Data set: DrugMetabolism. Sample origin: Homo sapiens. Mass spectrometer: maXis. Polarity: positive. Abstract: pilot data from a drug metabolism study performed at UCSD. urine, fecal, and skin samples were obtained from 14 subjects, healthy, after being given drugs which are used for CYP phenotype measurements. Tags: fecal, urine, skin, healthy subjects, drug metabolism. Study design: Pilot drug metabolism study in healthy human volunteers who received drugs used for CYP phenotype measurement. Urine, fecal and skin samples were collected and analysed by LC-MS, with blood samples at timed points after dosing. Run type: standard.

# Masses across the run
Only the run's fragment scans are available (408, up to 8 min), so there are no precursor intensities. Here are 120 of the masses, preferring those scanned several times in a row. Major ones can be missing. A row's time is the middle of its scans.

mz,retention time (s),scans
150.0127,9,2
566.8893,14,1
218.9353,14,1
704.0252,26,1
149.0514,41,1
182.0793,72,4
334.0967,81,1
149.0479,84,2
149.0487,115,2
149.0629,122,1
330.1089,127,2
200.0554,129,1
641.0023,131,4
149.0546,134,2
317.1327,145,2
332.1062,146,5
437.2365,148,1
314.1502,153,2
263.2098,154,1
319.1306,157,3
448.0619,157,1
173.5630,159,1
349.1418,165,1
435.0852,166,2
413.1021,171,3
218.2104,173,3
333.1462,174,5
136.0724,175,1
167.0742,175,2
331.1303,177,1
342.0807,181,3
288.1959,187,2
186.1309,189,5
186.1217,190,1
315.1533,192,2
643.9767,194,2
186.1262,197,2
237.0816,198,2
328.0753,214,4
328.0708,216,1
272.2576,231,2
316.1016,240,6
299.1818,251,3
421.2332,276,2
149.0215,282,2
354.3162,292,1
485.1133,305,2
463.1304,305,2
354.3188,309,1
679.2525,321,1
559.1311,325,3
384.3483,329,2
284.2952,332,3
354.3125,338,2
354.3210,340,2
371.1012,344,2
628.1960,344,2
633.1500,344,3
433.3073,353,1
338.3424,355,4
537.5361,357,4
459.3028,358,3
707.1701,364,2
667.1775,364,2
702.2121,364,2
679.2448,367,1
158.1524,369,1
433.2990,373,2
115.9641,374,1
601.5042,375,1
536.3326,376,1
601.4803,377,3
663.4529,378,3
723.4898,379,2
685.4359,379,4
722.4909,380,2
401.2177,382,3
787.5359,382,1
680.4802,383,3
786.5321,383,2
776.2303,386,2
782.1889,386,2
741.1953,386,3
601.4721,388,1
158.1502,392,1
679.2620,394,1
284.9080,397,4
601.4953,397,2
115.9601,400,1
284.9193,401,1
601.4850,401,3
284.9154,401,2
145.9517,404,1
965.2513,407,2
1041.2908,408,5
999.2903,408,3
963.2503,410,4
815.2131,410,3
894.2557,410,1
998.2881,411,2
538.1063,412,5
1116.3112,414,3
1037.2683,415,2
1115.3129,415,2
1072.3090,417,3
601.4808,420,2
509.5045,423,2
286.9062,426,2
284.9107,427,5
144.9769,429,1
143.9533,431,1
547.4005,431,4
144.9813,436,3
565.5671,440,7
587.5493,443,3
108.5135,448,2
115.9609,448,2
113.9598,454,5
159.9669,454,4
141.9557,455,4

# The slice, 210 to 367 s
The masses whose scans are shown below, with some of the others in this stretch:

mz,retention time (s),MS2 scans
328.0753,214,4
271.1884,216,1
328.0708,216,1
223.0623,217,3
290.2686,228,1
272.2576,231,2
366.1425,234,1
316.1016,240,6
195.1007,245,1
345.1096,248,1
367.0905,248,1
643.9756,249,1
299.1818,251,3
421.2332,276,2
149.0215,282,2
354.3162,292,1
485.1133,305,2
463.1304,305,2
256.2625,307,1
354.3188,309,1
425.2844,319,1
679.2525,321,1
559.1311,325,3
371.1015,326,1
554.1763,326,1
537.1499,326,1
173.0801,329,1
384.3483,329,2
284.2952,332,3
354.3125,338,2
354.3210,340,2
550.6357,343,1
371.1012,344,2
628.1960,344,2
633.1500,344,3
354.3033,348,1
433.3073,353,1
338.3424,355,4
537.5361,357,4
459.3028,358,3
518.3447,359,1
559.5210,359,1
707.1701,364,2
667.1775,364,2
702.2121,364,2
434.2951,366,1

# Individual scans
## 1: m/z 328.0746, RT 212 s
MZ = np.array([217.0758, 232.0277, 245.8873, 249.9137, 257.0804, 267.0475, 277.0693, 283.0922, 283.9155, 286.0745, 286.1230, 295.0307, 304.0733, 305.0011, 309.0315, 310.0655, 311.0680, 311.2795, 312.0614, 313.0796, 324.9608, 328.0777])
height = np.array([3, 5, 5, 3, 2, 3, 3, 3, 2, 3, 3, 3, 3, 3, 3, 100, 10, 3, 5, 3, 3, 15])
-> Ranked ion formulas (unconfirmed): C16H14N3O3S+, score 0.61. The first would be C16H13N3O3S as [M+H]+. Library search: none.

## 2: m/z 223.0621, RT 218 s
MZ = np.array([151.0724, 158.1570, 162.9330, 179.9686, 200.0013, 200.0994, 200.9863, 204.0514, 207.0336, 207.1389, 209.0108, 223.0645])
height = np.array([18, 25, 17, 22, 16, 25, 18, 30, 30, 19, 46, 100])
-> Reads as siloxane background ion. This scan alone may not settle the call.

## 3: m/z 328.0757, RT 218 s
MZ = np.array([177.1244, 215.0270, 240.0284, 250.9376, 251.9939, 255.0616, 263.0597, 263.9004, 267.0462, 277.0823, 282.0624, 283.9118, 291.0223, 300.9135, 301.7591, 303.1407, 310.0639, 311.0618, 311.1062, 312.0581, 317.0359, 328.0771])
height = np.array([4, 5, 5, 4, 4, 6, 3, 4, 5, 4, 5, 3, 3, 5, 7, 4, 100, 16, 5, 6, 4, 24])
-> Neutral losses: H2O to 310.0639. Ranked ion formulas (unconfirmed): C12H14N3O8+, score 0.63. The first would be C12H13N3O8 as [M+H]+. Under C12H14N3O8+: assigned product ions: 310.0639 C12H12N3O7+, 255.0616 C10H11N2O6+, 215.0270 C7H7N2O6+. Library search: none.

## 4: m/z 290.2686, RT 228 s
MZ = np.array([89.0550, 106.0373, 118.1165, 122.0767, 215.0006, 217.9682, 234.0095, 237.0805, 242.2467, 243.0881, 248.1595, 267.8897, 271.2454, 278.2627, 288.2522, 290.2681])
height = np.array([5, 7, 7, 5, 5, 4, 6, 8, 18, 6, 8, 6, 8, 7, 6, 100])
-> Ion formula probably C16H36NO3+. This scan alone may not settle the call.

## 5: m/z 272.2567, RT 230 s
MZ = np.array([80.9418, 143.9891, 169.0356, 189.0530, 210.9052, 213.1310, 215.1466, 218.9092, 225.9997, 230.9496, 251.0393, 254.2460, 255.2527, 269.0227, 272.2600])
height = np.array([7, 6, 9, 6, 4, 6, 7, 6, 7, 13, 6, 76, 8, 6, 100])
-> Ion formula probably C16H34NO2+.
Peaks:
  254.2460 C16H32NO+ (H2O lost)
  272.2600 C16H34NO2+ precursor
Ranked candidates for C16H33NO2 [M+H]+:
  3-dehydrohexadecasphinganine, CCCCCCCCCCCCCC(=O)C(N)CO, p=0.12
  other, p=0.88

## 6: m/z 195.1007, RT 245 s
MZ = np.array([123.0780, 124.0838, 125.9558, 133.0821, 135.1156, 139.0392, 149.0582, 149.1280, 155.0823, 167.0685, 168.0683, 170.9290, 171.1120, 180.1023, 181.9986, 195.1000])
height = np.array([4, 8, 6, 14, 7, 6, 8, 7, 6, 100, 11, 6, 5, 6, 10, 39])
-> Likely formula C11H14O3 ([M+H]+, ion C11H15O3+).
Peaks:
  139.0392 C7H7O3+ (C4H8 lost)
  149.0582 C9H9O2+ (C2H6O lost)
  167.0685 C9H11O3+ (C2H4 lost)
  195.1000 C11H15O3+ precursor

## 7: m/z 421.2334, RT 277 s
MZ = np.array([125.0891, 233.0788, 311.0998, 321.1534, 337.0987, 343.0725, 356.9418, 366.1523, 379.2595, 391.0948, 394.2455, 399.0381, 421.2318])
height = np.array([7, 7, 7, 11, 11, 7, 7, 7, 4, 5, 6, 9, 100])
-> Ion formula probably C18H39NaO7P+. This scan alone may not settle the call.

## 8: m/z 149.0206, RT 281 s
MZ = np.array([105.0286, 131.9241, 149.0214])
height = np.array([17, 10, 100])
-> Ion formula probably C6H6NaO3+. This scan alone may not settle the call.

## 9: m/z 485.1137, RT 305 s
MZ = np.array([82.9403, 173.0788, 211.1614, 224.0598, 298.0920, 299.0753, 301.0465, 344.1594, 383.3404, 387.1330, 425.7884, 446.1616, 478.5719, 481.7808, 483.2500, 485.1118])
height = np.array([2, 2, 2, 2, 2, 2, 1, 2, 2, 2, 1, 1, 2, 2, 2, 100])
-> Ion formula probably C23H21F3N2NaO3S+. This ion alone may not settle the call.

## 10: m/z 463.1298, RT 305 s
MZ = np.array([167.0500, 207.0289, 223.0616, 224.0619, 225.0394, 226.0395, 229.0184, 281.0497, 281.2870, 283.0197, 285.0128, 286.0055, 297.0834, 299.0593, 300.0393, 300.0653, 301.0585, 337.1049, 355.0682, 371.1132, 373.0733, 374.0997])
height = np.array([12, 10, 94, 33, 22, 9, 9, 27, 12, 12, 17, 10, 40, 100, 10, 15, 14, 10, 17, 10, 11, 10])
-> No confident formula. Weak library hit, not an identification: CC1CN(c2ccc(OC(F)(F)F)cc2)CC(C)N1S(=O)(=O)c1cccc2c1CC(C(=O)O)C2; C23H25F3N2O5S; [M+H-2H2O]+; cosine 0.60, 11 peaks.

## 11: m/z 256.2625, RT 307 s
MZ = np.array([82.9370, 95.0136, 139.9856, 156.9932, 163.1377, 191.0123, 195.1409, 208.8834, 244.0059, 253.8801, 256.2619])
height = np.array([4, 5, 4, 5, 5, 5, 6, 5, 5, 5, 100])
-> Ion formula probably C16H34NO+. This scan alone may not settle the call.

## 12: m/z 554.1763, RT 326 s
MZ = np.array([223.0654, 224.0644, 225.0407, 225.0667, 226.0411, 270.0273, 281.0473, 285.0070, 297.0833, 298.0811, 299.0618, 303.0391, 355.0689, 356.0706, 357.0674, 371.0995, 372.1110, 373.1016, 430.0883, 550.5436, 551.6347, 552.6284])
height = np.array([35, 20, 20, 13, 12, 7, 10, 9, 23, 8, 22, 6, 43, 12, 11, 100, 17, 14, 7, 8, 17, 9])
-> Reads as siloxane background ion. This scan alone may not settle the call.

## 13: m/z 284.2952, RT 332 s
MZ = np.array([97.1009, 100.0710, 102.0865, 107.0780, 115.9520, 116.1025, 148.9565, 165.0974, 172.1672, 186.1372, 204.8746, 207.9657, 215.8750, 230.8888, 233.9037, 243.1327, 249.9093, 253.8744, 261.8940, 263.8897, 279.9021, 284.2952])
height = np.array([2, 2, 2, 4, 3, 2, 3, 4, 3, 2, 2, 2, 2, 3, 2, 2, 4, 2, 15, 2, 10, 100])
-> Ion formula probably C18H38NO+.

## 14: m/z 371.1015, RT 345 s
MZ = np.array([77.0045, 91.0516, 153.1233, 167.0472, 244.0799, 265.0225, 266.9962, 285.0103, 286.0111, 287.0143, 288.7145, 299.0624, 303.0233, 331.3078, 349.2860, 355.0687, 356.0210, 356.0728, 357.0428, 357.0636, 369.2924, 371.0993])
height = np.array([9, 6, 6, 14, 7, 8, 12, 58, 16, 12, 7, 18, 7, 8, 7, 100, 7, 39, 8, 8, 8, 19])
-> Reads as siloxane background ion.

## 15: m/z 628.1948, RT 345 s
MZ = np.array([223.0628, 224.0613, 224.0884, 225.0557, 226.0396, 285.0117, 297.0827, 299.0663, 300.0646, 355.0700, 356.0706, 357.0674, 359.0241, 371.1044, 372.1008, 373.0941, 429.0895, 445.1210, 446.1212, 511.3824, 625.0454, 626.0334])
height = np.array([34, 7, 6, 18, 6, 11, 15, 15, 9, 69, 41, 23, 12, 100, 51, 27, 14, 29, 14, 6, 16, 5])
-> Reads as siloxane background ion.

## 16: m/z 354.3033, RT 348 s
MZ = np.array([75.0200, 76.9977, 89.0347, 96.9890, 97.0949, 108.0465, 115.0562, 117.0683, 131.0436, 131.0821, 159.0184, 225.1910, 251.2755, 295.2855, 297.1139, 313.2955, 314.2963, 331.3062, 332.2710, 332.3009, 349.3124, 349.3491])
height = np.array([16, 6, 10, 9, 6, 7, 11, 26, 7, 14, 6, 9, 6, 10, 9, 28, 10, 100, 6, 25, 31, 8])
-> No confident formula. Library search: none.

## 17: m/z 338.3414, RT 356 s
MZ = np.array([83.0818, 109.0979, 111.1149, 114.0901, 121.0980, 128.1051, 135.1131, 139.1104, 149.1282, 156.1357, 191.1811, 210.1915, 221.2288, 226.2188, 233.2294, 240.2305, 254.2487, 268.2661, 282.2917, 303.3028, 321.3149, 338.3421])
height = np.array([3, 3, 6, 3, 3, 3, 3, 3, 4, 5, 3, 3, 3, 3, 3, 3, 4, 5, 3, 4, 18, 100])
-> Likely formula C22H43NO ([M+H]+, ion C22H44NO+).

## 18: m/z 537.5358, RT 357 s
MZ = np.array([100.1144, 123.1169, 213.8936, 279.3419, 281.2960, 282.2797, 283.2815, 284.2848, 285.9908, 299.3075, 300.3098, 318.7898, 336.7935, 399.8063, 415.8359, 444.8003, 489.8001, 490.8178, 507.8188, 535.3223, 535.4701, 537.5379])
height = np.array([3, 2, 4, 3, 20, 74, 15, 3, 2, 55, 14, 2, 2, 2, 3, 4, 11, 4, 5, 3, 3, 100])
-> [M+H]+ of C34H68N2O2; a weak lead is N-[2-(hexadecanoylamino)ethyl]hexadecanamide, CCCCCCCCCCCCCCCC(=O)NCCNC(=O)CCCCCCCCCCCCCCC or something close to it. This scan alone may not settle the call.
Peaks:
  281.2960 C18H37N2+
  282.2797 C18H36NO+
  299.3075 C18H39N2O+
  537.5379 C34H69N2O2+ precursor

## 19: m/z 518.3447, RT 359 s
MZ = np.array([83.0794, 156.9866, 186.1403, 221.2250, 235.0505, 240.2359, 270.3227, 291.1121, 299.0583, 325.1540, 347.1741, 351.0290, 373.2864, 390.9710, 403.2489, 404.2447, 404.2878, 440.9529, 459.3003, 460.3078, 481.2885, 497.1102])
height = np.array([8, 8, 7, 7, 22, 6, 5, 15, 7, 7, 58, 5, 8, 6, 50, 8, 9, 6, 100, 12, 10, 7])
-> Ion formula probably C30H49NO4P+. This scan alone may not settle the call.
Peaks:
  221.2250 C16H29+
  235.0505 C12H12O3P+
  291.1121 C16H20O3P+
  325.1540 C17H26O4P+
  347.1741 C20H28O3P+
  404.2878 C21H43NO4P+
  459.3003 C28H44O3P+ (C2H5NO lost)
Ranked candidates for C30H45O4P [M+NH4]+:
  CC(=O)OP(Oc1ccc(C(C)(C)C)cc1C(C)(C)C)Oc1ccc(C(C)(C)C)cc1C(C)(C)C (in silico), p=0.12
  other, p=0.88

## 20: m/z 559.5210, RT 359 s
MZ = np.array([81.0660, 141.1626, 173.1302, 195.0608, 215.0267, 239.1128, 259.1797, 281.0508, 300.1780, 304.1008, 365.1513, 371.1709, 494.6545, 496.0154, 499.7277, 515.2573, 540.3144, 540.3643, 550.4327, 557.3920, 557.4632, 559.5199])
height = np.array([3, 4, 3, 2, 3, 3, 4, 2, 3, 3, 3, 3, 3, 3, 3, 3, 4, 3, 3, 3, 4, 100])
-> Comes out with scan 18, and together they fit one molecule, C34H68N2O2, as [M+H]+ there and [M+Na]+ here. That would make the ion C34H68N2NaO2+.

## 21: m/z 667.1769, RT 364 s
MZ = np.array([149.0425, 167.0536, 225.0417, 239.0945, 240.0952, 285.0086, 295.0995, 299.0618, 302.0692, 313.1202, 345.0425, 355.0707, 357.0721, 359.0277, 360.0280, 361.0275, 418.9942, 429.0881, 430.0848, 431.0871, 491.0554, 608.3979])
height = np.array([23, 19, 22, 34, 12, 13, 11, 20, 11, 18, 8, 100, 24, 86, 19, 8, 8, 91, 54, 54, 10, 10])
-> Reads as siloxane background ion.

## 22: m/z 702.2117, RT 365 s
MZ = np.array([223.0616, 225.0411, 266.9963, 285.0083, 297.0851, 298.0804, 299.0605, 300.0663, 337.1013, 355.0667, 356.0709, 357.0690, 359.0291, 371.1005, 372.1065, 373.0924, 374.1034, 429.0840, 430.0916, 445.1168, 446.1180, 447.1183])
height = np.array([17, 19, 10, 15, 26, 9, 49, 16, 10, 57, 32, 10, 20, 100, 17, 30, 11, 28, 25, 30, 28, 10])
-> Reads as siloxane background ion. This scan alone may not settle the call.

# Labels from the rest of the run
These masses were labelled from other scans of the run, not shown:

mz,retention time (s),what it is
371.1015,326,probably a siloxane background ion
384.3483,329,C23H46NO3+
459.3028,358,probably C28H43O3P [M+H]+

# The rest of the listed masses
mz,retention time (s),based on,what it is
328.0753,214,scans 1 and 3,unlabelled
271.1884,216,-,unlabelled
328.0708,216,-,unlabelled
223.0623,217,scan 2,probably a siloxane background ion
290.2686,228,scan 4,tentatively C16H36NO3+
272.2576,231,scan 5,tentatively C16H34NO2+
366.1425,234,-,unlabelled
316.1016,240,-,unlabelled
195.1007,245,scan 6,probably C11H14O3 [M+H]+
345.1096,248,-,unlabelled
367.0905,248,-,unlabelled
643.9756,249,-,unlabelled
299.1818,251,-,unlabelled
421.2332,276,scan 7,tentatively C18H39NaO7P+
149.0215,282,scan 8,tentatively C6H6NaO3+
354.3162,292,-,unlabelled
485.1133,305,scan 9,tentatively C23H21F3N2NaO3S+
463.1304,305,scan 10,unlabelled
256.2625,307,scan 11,tentatively C16H34NO+
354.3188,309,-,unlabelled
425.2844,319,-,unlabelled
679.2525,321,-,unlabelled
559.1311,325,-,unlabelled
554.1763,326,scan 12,probably a siloxane background ion
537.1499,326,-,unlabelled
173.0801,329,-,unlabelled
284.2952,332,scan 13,tentatively C18H38NO+
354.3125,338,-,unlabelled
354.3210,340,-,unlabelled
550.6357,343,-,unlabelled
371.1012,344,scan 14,probably a siloxane background ion
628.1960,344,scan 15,probably a siloxane background ion
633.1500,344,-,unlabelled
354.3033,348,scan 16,unlabelled
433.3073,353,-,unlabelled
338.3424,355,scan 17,probably C22H43NO [M+H]+
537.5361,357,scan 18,"tentatively N-[2-(hexadecanoylamino)ethyl]hexadecanamide or an isomer, C34H68N2O2 [M+H]+, usually a lab contaminant"
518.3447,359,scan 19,tentatively C30H49NO4P+
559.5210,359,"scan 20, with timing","probably [M+Na]+ of the molecule that gives 537.5361 (tentatively N-[2-(hexadecanoylamino)ethyl]hexadecanamide or an isomer), usually a lab contaminant"
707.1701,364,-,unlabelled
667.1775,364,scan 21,probably a siloxane background ion
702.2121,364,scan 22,probably a siloxane background ion
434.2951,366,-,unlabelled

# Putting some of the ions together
- At 357 s, 2 masses probably come from one molecule, tentatively N-[2-(hexadecanoylamino)ethyl]hexadecanamide or an isomer (C34H68N2O2), usually a lab contaminant: 537.5361 [M+H]+ and 559.5210 [M+Na]+.